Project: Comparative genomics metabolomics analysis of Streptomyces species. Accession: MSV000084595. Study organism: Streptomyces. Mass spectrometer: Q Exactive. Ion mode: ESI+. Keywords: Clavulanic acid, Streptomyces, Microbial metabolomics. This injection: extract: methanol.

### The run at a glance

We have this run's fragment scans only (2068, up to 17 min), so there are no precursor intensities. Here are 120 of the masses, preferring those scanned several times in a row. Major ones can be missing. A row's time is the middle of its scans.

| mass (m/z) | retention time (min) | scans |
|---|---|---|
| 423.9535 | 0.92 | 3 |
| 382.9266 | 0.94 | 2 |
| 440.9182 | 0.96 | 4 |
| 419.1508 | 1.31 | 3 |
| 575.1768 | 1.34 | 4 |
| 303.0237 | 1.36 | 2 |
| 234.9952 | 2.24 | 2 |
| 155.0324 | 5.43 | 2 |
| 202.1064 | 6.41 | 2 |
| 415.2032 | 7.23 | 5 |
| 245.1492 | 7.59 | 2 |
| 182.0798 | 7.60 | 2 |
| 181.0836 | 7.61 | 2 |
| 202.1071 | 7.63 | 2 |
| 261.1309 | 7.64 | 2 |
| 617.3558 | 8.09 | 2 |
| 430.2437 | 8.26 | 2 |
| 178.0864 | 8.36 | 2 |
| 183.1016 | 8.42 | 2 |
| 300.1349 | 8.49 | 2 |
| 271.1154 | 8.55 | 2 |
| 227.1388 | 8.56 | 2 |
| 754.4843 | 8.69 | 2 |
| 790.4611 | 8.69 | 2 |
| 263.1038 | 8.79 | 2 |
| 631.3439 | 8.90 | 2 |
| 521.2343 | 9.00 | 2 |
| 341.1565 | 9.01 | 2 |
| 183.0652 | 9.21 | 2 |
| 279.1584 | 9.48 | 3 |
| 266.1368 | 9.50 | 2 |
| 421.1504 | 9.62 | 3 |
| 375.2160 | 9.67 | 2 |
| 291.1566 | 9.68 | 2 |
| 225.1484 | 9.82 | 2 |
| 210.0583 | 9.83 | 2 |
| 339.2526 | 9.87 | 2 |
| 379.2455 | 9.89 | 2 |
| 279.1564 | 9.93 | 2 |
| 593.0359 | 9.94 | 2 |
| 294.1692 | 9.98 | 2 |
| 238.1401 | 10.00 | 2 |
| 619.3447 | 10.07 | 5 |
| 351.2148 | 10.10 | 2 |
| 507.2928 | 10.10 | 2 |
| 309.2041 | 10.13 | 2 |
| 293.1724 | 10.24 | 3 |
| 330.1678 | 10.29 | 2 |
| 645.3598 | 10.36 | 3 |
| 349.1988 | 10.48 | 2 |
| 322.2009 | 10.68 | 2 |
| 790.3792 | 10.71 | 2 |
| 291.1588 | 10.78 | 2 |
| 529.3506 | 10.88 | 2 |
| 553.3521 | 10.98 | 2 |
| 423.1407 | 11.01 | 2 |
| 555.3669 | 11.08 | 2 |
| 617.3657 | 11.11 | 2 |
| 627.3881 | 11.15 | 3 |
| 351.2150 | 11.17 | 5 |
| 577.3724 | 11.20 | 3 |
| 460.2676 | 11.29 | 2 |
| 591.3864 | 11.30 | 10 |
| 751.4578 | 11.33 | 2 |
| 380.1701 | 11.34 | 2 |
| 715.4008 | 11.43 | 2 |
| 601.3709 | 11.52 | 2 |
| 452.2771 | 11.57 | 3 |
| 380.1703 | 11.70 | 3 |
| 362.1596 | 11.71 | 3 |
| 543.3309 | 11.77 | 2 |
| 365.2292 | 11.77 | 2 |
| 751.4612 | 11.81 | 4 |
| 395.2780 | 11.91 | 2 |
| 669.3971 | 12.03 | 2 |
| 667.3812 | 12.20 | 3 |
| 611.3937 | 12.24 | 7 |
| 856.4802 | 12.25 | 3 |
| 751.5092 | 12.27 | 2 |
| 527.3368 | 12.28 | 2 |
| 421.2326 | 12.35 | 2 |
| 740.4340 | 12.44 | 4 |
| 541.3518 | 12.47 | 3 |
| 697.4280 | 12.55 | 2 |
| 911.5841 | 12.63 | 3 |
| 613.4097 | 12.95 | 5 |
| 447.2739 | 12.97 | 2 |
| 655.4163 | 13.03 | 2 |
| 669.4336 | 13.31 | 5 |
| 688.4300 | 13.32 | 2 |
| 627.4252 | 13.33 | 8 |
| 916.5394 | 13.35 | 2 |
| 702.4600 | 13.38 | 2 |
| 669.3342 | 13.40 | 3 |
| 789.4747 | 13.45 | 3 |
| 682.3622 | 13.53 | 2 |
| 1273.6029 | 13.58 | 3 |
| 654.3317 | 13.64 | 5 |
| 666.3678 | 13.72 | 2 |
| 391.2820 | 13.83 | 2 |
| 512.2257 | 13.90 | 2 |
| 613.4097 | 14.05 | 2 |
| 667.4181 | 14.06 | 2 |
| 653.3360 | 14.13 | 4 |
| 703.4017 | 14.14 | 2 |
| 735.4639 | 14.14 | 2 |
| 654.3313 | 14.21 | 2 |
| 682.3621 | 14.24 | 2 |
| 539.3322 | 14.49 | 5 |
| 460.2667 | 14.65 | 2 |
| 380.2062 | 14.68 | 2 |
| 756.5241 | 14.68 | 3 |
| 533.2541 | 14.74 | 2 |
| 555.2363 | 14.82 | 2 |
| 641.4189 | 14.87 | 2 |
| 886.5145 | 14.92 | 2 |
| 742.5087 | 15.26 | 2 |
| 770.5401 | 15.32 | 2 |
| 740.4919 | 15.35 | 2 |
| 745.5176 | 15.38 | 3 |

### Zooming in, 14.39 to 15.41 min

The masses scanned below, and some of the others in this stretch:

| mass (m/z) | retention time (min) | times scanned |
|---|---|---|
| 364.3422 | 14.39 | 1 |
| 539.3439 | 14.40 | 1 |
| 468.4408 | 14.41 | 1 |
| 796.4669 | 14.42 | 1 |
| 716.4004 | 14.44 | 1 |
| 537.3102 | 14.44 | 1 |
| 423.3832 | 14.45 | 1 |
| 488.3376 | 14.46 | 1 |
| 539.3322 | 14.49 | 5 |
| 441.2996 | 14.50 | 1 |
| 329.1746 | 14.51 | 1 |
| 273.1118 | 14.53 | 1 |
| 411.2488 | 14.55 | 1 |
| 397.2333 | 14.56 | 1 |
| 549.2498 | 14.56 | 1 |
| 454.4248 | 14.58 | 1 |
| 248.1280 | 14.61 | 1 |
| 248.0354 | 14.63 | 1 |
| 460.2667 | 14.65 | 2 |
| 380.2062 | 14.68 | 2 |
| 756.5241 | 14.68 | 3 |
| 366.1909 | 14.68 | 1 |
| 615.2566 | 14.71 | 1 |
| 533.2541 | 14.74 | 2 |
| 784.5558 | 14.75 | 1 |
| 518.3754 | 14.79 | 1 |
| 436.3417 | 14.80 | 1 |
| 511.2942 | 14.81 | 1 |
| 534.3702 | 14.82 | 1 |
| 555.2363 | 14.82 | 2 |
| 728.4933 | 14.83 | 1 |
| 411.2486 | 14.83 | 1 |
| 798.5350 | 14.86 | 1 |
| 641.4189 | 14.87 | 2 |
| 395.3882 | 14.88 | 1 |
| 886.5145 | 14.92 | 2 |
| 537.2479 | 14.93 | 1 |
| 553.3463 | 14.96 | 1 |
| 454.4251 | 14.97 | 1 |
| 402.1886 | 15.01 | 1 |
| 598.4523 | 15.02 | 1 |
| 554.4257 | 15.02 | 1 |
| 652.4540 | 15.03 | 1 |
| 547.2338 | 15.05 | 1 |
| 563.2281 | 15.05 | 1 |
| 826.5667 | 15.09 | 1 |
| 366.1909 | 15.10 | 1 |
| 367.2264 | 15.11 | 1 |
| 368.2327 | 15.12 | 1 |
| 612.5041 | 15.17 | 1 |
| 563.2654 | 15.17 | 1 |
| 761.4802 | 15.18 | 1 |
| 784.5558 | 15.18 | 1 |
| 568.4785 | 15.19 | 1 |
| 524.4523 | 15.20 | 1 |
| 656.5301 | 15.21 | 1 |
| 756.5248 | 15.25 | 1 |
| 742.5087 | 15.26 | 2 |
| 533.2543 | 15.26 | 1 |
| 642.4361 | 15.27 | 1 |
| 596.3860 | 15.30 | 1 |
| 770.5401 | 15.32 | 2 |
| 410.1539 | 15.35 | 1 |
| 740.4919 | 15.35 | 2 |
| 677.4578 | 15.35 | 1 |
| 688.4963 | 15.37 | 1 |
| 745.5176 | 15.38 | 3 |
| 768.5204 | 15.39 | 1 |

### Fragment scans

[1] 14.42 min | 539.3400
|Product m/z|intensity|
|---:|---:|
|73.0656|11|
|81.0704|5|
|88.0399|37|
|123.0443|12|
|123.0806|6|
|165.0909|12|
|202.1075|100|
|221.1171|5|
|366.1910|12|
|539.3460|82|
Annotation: By mass alone: 123.0806 C8H11O+, 123.0443 C7H7O2+, 88.0399 C3H6NO2+, 81.0704 C6H9+. No formula scored well. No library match.

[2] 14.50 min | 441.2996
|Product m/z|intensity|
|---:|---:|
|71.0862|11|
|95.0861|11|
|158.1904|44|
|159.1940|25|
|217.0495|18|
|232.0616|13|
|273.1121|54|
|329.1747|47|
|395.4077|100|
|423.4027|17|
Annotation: Ion formula probably C28H41O4+. Some main peaks are unassigned, so the spectrum may be mixed.

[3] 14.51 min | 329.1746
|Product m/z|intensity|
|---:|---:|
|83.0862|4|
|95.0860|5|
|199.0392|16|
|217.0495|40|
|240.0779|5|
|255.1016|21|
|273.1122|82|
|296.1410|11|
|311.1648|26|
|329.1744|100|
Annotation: Ion formula C20H25O4+; adduct and structure open. Confidence 0.99.
Peak formulas, by exact mass:
- 329.1744 precursor
- 311.1648 C20H23O3+ (loss of H2O)
- 296.1410 C19H20O3+•
- 273.1122 C16H17O4+ (loss of C4H8)
- 255.1016 C16H15O3+ (loss of C4H10O)
- 217.0495 C12H9O4+
- 199.0392 C12H7O3+
- 95.0860 C7H11+
- 83.0862 C6H11+

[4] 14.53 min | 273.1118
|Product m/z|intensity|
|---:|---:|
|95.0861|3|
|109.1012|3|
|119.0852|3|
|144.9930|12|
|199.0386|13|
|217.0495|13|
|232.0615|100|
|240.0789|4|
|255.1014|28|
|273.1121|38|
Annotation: Ion formula probably C16H17O4+. Some main peaks are unassigned, so the spectrum may be mixed.

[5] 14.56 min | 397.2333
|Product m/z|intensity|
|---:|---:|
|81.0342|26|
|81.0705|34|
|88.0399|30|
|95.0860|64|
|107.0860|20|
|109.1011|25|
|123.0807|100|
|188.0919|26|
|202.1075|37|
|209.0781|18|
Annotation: Ion formula probably C20H33N2O6+. Confidence 0.51.
Peak formulas, by exact mass:
- 209.0781 C6H13N2O6+
- 202.1075 C9H16NO4+
- 188.0919 C8H14NO4+
- 123.0807 C8H11O+
- 109.1011 C8H13+
- 107.0860 C8H11+
- 95.0860 C7H11+
- 88.0399 C3H6NO2+
- 81.0705 C6H9+
- 81.0342 C5H5O+

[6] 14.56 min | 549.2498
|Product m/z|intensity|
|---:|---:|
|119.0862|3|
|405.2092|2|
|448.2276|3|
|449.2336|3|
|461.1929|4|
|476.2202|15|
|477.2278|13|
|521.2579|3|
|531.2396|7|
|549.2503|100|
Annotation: By mass alone: 119.0862 C9H11+. No formula scored well. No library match.

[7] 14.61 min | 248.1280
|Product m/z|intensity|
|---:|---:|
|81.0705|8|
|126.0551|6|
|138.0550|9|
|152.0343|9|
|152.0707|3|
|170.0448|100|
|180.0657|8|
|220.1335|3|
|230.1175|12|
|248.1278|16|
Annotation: Ion formula C14H18NO3+; adduct and structure open. Some main peaks are unassigned, so the spectrum may be mixed.

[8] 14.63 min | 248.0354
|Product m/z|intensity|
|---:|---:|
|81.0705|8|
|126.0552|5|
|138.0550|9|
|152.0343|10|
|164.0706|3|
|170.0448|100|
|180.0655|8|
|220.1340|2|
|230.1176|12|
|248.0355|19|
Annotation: By mass alone: 152.0343 C7H6NO3+, 126.0552 C6H8NO2+. No formula scored well. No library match.

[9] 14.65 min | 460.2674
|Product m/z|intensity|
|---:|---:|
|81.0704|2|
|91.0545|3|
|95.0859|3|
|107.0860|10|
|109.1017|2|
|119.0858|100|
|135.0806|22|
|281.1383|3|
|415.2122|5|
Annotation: By mass alone: 135.0806 C9H11O+, 119.0858 C9H11+, 107.0860 C8H11+. No formula scored well. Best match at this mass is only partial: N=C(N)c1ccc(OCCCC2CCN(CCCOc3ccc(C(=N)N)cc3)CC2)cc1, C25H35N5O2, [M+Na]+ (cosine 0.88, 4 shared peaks).

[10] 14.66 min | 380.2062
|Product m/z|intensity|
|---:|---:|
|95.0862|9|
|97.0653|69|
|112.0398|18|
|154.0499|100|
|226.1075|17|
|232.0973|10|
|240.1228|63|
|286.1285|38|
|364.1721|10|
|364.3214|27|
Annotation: Likely formula C20H29NO6 ([M+H]+, ion C20H30NO6+). Confidence 0.89.
Peak formulas, by exact mass:
- 286.1285 C13H20NO6+ (loss of C7H10)
- 240.1228 C12H18NO4+
- 232.0973 C13H14NO3+
- 226.1075 C11H16NO4+
- 154.0499 C7H8NO3+
- 112.0398 C5H6NO2+
- 97.0653 C6H9O+
- 95.0862 C7H11+

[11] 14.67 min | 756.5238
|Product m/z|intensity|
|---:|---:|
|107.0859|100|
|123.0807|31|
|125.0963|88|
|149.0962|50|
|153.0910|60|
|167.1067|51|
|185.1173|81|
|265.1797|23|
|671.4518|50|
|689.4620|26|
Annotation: Likely formula C41H70O11 ([M+NH4]+, ion C41H74NO11+). Confidence 1.00.
Peak formulas, by exact mass:
- 671.4518 C40H63O8+
- 265.1797 C16H25O3+
- 185.1173 C10H17O3+
- 167.1067 C10H15O2+
- 153.0910 C9H13O2+
- 149.0962 C10H13O+
- 125.0963 C8H13O+
- 123.0807 C8H11O+
- 107.0859 C8H11+
Candidates for C41H70O11 [M+NH4]+, with the chance of each:
- 8% COC1CC(CC2CCC(C)C(C(C)C(=O)O)O2)OC2(OC(C)(C3CCC(C)(C4OC(C5OC(CO)(OC)C(C)CC5C)CC4C)O3)CC2C)C1C
- 4% COCC1(O)OC(C2CC(C)C(C3(C)CCC(C4(C)CC(C)C5(OC(CC6CCC(C)C(C(C)C(=O)O)O6)CC(OC)C5C)O4)O3)O2)C(C)CC1C
- 4% COC(=O)C(C)C1OC(CC2CC(OC)C(C)C3(O2)OC(C)(C2CCC(C)(C4OC(C5OC(O)(CO)C(C)CC5C)CC4C)O2)CC3C)CCC1C (in silico)
- 4% COC1CC(CC(O)CCC(C)C=C(C)C(=O)O)OC2(OC(C)(C3CCC(C)(C4OC(C5OC(OC)(OC)C(C)CC5C)CC4C)O3)CC2C)C1C
- 80% not listed

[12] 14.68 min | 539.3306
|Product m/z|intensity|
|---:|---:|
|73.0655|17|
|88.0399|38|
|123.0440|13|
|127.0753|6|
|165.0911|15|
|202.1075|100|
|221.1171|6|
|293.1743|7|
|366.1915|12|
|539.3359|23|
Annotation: By mass alone: 127.0753 C7H11O2+, 123.0440 C7H7O2+, 88.0399 C3H6NO2+. No formula scored well. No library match.

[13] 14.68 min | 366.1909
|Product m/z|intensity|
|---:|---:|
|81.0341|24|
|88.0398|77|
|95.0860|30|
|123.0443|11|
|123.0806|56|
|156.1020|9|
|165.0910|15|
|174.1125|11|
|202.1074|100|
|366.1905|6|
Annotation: Tentatively Harzianic acid, CCCC=CC=CC(O)=C1C(=O)C(CC(O)(C(=O)O)C(C)C)N(C)C1=O (C19H27NO6, [M+H]+). Confidence 0.54.
Peak formulas, by exact mass:
- 366.1905 precursor
- 202.1074 C9H16NO4+
- 174.1125 C8H16NO3+
- 165.0910 C10H13O2+
- 156.1020 C8H14NO2+
- 123.0806 C8H11O+
- 123.0443 C7H7O2+
- 95.0860 C7H11+
- 88.0398 C3H6NO2+
- 81.0341 C5H5O+
Candidates for C19H27NO6 [M+H]+, with the chance of each:
- 54% Harzianic acid, CCCC=CC=CC(O)=C1C(=O)C(CC(O)(C(=O)O)C(C)C)N(C)C1=O
- 46% not listed

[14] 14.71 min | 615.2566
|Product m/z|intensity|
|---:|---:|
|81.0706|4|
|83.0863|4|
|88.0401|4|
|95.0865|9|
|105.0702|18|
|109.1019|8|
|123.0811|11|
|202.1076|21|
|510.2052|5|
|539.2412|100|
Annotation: By mass alone: 123.0811 C8H11O+, 109.1019 C8H13+, 105.0702 C8H9+. No formula scored well. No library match.

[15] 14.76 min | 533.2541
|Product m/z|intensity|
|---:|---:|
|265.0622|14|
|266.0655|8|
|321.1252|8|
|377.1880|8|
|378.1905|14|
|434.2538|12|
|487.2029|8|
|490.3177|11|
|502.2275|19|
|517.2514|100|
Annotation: Ion formula probably C33H33N4O3+. This scan alone may not settle the call. Some main peaks are unassigned, so the spectrum may be mixed.

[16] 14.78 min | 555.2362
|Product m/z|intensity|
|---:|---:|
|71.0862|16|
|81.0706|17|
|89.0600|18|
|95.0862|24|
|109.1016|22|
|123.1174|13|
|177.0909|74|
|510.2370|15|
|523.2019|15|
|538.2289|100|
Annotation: Likely formula C33H32N4O3 ([M+Na]+, ion C33H32N4NaO3+). Confidence 0.71. Class: Tetrapyrroles and derivatives. Another ion of the same compound would help confirm this.
Peak formulas, by exact mass:
- 177.0909 C11H13O2+
- 123.1174 C9H15+
- 109.1016 C8H13+
- 95.0862 C7H11+
- 81.0706 C6H9+
- 71.0862 C5H11+

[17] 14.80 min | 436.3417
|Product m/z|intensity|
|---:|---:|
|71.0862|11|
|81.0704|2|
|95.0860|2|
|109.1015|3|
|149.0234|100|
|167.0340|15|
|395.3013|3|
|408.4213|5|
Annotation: Likely formula C26H42O4 ([M+NH4]+, ion C26H46NO4+). Confidence 0.81. Class: Benzene and substituted derivatives.
Peak formulas, by exact mass:
- 167.0340 C8H7O4+
- 149.0234 C8H5O3+
- 71.0862 C5H11+
Candidates for C26H42O4 [M+NH4]+, with the chance of each:
- 10% Dinonyl phthalate, CCCCCCCCCOC(=O)c1ccccc1C(=O)OCCCCCCCCC
- 3% dinonan-2-yl benzene-1,3-dicarboxylate, CCCCCCCC(C)OC(=O)c1cccc(C(=O)OC(C)CCCCCCC)c1
- 3% Di(2,6-dimethyl-4-heptyl) phthalate, CC(C)CC(CC(C)C)OC(=O)c1ccccc1C(=O)OC(CC(C)C)CC(C)C
- 84% not listed

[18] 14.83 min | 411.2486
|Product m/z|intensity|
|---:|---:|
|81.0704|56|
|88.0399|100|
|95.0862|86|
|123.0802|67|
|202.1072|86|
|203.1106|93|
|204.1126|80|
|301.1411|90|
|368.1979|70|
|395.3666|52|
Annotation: By mass alone: 95.0862 C7H11+, 88.0399 C3H6NO2+, 81.0704 C6H9+. No formula scored well. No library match.

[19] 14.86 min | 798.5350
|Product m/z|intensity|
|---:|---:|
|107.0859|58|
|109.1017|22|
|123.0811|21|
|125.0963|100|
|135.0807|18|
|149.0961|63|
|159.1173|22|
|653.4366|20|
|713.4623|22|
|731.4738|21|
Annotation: Tentatively COC(=O)C(C)C1OC(CC2CC(OC)C(C)C3(O2)OC(C)(C2CCC(C)(C4OC(C5OC(O)(COC(C)=O)C(C)CC5C)CC4C)O2)CC3C)CCC1C or a related isomer (C43H72O12, [M+NH4]+). Confidence 0.51.
Peak formulas, by exact mass:
- 731.4738 C42H67O10+
- 713.4623 C42H65O9+
- 159.1173 C12H15+
- 149.0961 C10H13O+
- 135.0807 C9H11O+
- 125.0963 C8H13O+
- 123.0811 C8H11O+
- 109.1017 C8H13+
- 107.0859 C8H11+
Candidates for C43H72O12 [M+NH4]+, with the chance of each:
- 27% COC(=O)C(C)C1OC(CC2CC(OC)C(C)C3(O2)OC(C)(C2CCC(C)(C4OC(C5OC(O)(COC(C)=O)C(C)CC5C)CC4C)O2)CC3C)CCC1C
- 3% COC1CC(CC2CCC(C)C(C(C)C(=O)O)O2)OC2(OC(C)(C3CCC(C)(C4OC(C5OC(COC(C)=O)(OC)C(C)CC5C)CC4C)O3)CC2C)C1C (in silico)
- 70% not listed

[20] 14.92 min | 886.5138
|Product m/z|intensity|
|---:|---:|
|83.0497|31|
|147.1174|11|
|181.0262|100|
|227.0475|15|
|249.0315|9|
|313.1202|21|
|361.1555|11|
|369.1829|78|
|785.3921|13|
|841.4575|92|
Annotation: Precursor loses C2H7N to 841.4575. By mass alone: 147.1174 C11H15+, 83.0497 C5H7O+. No formula scored well. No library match.

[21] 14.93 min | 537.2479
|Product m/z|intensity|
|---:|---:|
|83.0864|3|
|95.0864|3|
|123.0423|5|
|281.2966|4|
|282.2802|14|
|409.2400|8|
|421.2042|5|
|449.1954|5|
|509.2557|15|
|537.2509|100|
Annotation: Precursor loses CO to 509.2557. No formula scored well. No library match.

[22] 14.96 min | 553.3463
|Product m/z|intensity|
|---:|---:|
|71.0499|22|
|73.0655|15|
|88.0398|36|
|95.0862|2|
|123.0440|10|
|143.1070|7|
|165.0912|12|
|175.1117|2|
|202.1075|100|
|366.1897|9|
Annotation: By mass alone: 143.1070 C8H15O2+, 123.0440 C7H7O2+, 88.0398 C3H6NO2+. Formula candidates: C27H50N2NaO8+ 0.22. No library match.

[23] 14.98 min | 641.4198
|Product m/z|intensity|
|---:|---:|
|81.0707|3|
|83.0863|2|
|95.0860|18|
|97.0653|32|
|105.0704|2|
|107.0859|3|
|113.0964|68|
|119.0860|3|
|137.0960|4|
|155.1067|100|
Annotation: Tentatively Crassostreaxanthin A acetate, CC(=O)CC1CC(C)C(C)(CC(=O)C(C)=CC=CC(C)=CC=CC=C(C)C=CC=C(C)C#CC2=C(C)CC(OC(C)=O)CC2(C)C)O1 (C42H56O5, [M+H]+). Confidence 0.51.
Peak formulas, by exact mass:
- 155.1067 C9H15O2+
- 113.0964 C7H13O+
- 97.0653 C6H9O+
- 95.0860 C7H11+
Candidates for C42H56O5 [M+H]+, with the chance of each:
- 51% Crassostreaxanthin A acetate, CC(=O)CC1CC(C)C(C)(CC(=O)C(C)=CC=CC(C)=CC=CC=C(C)C=CC=C(C)C#CC2=C(C)CC(OC(C)=O)CC2(C)C)O1
- 49% not listed

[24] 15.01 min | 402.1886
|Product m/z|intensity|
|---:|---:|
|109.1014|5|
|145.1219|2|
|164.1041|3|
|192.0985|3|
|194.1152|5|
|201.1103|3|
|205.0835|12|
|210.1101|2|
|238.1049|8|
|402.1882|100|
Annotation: Ion formula probably C20H29NNaO6+. Confidence 0.61.
Peak formulas, by exact mass:
- 402.1882 precursor
- 238.1049 C10H17NNaO4+
- 210.1101 C9H17NNaO3+
- 205.0835 C10H14NaO3+
- 201.1103 C8H18NaO4+
- 194.1152 C9H17NNaO2+
- 164.1041 C8H15NNaO+
- 145.1219 C8H17O2+
- 109.1014 C8H13+

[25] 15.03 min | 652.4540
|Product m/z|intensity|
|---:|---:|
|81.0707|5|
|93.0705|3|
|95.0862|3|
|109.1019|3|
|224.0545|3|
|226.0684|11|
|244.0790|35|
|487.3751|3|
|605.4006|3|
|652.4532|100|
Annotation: Likely formula C38H63NO6 ([M+Na]+, ion C38H63NNaO6+). Confidence 0.84.
Peak formulas, by exact mass:
- 652.4532 precursor
- 244.0790 C8H15NNaO6+
- 226.0684 C8H13NNaO5+
- 224.0545 C8H11NNaO5+
- 109.1019 C8H13+
- 95.0862 C7H11+
- 93.0705 C7H9+
- 81.0707 C6H9+

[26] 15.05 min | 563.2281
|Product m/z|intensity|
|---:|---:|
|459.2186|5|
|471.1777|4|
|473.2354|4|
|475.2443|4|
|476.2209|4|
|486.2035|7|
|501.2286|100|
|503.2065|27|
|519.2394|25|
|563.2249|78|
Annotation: Precursor loses CO2 to 519.2394. No formula scored well. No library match.

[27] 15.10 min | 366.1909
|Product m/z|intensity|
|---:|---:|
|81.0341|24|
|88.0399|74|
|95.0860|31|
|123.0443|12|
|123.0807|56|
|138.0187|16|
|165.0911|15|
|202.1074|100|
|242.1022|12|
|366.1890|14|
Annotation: Tentatively Harzianic acid, CCCC=CC=CC(O)=C1C(=O)C(CC(O)(C(=O)O)C(C)C)N(C)C1=O (C19H27NO6, [M+H]+). Confidence 0.54.
Peak formulas, by exact mass:
- 366.1890 precursor
- 242.1022 C11H16NO5+
- 202.1074 C9H16NO4+
- 165.0911 C10H13O2+
- 138.0187 C6H4NO3+
- 123.0807 C8H11O+
- 123.0443 C7H7O2+
- 95.0860 C7H11+
- 88.0399 C3H6NO2+
- 81.0341 C5H5O+
Candidates for C19H27NO6 [M+H]+, with the chance of each:
- 54% Harzianic acid, CCCC=CC=CC(O)=C1C(=O)C(CC(O)(C(=O)O)C(C)C)N(C)C1=O
- 46% not listed

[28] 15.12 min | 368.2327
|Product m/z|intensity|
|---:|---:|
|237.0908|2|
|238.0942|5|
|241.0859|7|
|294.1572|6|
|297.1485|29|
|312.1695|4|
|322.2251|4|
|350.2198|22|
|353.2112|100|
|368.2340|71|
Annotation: Formula candidates: C22H30N3O2+ 0.76. If right, neutral C22H29N3O2, [M+H]+. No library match.

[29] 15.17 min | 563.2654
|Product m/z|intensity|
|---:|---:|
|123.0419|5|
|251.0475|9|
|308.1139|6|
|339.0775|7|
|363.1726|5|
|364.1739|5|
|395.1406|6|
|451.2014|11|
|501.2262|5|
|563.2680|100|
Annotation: No formula scored well. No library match.

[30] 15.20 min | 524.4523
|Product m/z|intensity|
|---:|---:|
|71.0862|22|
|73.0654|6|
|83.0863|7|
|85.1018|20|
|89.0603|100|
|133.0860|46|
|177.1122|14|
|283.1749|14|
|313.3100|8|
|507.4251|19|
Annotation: Tentatively CCCCCCCCCCCCCCCCOCCOCCOCCOCCOCCOCCO or a related isomer (C28H58O7, [M+NH4]+). Confidence 0.55. Class: Organooxygen compounds.
Peak formulas, by exact mass:
- 85.1018 C6H13+
- 83.0863 C6H11+
- 73.0654 C4H9O+
- 71.0862 C5H11+

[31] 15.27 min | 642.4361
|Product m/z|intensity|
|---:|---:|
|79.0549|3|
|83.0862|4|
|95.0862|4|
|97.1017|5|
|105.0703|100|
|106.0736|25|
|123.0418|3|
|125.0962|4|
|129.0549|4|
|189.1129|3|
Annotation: By mass alone: 105.0703 C8H9+, 97.1017 C7H13+. No formula scored well. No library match.

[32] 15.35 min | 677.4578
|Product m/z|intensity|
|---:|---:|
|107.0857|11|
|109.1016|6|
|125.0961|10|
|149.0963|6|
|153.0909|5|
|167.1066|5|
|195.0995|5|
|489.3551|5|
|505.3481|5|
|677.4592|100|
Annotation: Ion formula probably C37H66NaO9+.
Peak formulas, by exact mass:
- 677.4592 precursor
- 489.3551 C28H50NaO5+
- 195.0995 C9H16NaO3+
- 167.1066 C10H15O2+
- 153.0909 C9H13O2+
- 149.0963 C10H13O+
- 125.0961 C8H13O+
- 109.1016 C8H13+
- 107.0857 C8H11+

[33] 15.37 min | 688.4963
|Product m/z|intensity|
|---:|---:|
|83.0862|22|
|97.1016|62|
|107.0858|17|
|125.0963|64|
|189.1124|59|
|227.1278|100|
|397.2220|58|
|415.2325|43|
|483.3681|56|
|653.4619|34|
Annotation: Ion formula probably C37H70NO10+.
Peak formulas, by exact mass:
- 483.3681 C28H51O6+
- 227.1278 C12H19O4+
- 189.1124 C9H17O4+
- 125.0963 C8H13O+
- 107.0858 C8H11+
- 97.1016 C7H13+
- 83.0862 C6H11+

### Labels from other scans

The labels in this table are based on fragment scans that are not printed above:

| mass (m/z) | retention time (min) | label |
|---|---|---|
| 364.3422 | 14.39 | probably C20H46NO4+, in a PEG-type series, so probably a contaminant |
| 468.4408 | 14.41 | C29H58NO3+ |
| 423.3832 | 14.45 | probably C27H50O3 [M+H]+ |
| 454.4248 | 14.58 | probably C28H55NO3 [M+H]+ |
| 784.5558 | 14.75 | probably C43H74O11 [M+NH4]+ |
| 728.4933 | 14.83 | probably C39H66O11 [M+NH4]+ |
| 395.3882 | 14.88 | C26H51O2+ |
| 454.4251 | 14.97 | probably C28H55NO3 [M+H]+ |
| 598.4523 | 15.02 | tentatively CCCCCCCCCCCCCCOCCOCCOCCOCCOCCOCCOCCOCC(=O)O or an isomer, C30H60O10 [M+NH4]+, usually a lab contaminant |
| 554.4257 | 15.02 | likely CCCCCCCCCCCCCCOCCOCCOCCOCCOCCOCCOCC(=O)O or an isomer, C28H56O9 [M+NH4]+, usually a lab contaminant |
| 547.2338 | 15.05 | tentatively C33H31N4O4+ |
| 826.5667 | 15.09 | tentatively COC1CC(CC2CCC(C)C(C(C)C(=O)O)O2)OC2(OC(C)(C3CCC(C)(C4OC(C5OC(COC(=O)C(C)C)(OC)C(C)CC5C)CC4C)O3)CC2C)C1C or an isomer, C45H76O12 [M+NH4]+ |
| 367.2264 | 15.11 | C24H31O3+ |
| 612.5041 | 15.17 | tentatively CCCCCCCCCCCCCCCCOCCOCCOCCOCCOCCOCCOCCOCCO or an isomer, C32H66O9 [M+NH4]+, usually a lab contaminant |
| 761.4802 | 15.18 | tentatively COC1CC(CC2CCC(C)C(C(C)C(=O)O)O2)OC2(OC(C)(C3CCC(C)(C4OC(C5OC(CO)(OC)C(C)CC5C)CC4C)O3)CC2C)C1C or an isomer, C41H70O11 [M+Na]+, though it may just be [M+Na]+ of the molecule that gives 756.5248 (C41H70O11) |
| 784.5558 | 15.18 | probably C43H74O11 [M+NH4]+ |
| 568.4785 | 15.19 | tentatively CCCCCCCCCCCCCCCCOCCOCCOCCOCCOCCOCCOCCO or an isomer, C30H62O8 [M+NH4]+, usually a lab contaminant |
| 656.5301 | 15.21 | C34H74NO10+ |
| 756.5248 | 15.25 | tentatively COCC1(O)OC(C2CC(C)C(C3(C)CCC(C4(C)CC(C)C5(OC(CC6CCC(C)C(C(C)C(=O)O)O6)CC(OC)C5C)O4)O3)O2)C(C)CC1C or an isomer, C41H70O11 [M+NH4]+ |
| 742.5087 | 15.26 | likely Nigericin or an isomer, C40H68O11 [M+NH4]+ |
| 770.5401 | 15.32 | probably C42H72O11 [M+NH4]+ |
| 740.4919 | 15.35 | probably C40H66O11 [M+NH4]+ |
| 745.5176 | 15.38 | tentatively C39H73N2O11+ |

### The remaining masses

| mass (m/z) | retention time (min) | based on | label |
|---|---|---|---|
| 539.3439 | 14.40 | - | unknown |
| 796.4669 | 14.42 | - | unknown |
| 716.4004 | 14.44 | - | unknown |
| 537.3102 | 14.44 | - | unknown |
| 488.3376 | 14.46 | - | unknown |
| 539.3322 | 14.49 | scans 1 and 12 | unknown |
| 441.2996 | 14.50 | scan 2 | tentatively C28H41O4+ (the spectrum may be mixed) |
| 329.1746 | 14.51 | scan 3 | C20H25O4+ |
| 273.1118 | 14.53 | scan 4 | tentatively C16H17O4+ (the spectrum may be mixed) |
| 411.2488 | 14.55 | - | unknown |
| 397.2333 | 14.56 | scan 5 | tentatively C20H33N2O6+ |
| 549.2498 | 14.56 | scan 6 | unknown |
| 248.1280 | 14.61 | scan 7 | probably C14H18NO3+ (the spectrum may be mixed) |
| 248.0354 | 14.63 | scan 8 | unknown |
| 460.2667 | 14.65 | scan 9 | unknown |
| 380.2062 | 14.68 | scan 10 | probably C20H29NO6 [M+H]+ |
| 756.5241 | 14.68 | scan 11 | probably C41H70O11 [M+NH4]+ |
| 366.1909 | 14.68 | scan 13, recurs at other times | tentatively Harzianic acid, C19H27NO6 [M+H]+ (perhaps background, or a peak's tail) |
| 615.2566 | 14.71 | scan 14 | unknown |
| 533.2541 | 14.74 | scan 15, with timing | probably [M+H]+ of the molecule that gives 555.2363 (C33H32N4O3) |
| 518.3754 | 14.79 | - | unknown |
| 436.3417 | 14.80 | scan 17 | probably C26H42O4 [M+NH4]+ |
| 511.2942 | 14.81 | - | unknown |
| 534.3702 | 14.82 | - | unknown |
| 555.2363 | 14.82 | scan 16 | probably C33H32N4O3 [M+Na]+ |
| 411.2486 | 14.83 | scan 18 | unknown |
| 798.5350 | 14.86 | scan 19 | tentatively COC(=O)C(C)C1OC(CC2CC(OC)C(C)C3(O2)OC(C)(C2CCC(C)(C4OC(C5OC(O)(COC(C)=O)C(C)CC5C)CC4C)O2)CC3C)CCC1C or an isomer, C43H72O12 [M+NH4]+ |
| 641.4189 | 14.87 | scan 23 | tentatively Crassostreaxanthin A acetate, C42H56O5 [M+H]+ |
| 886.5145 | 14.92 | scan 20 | unknown |
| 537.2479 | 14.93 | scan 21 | unknown |
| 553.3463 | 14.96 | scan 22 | unknown |
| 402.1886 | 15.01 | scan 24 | tentatively C20H29NNaO6+ |
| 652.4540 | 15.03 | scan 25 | probably C38H63NO6 [M+Na]+ |
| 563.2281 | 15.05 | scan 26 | unknown |
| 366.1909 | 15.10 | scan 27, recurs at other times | tentatively Harzianic acid, C19H27NO6 [M+H]+ (perhaps background, or a peak's tail) |
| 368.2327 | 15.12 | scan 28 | unknown |
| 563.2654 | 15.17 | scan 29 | unknown |
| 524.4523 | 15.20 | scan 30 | tentatively CCCCCCCCCCCCCCCCOCCOCCOCCOCCOCCOCCO or an isomer, C28H58O7 [M+NH4]+, usually a lab contaminant |
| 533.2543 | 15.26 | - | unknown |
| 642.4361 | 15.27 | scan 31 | unknown |
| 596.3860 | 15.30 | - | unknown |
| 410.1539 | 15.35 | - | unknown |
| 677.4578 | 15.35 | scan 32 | tentatively C37H66NaO9+ |
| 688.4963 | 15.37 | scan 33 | tentatively C37H70NO10+ |
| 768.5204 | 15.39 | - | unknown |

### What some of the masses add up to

- At 14.82 min, 2 masses probably come from one molecule, C33H32N4O3: 555.2363 [M+Na]+ and 533.2541 [M+H]+.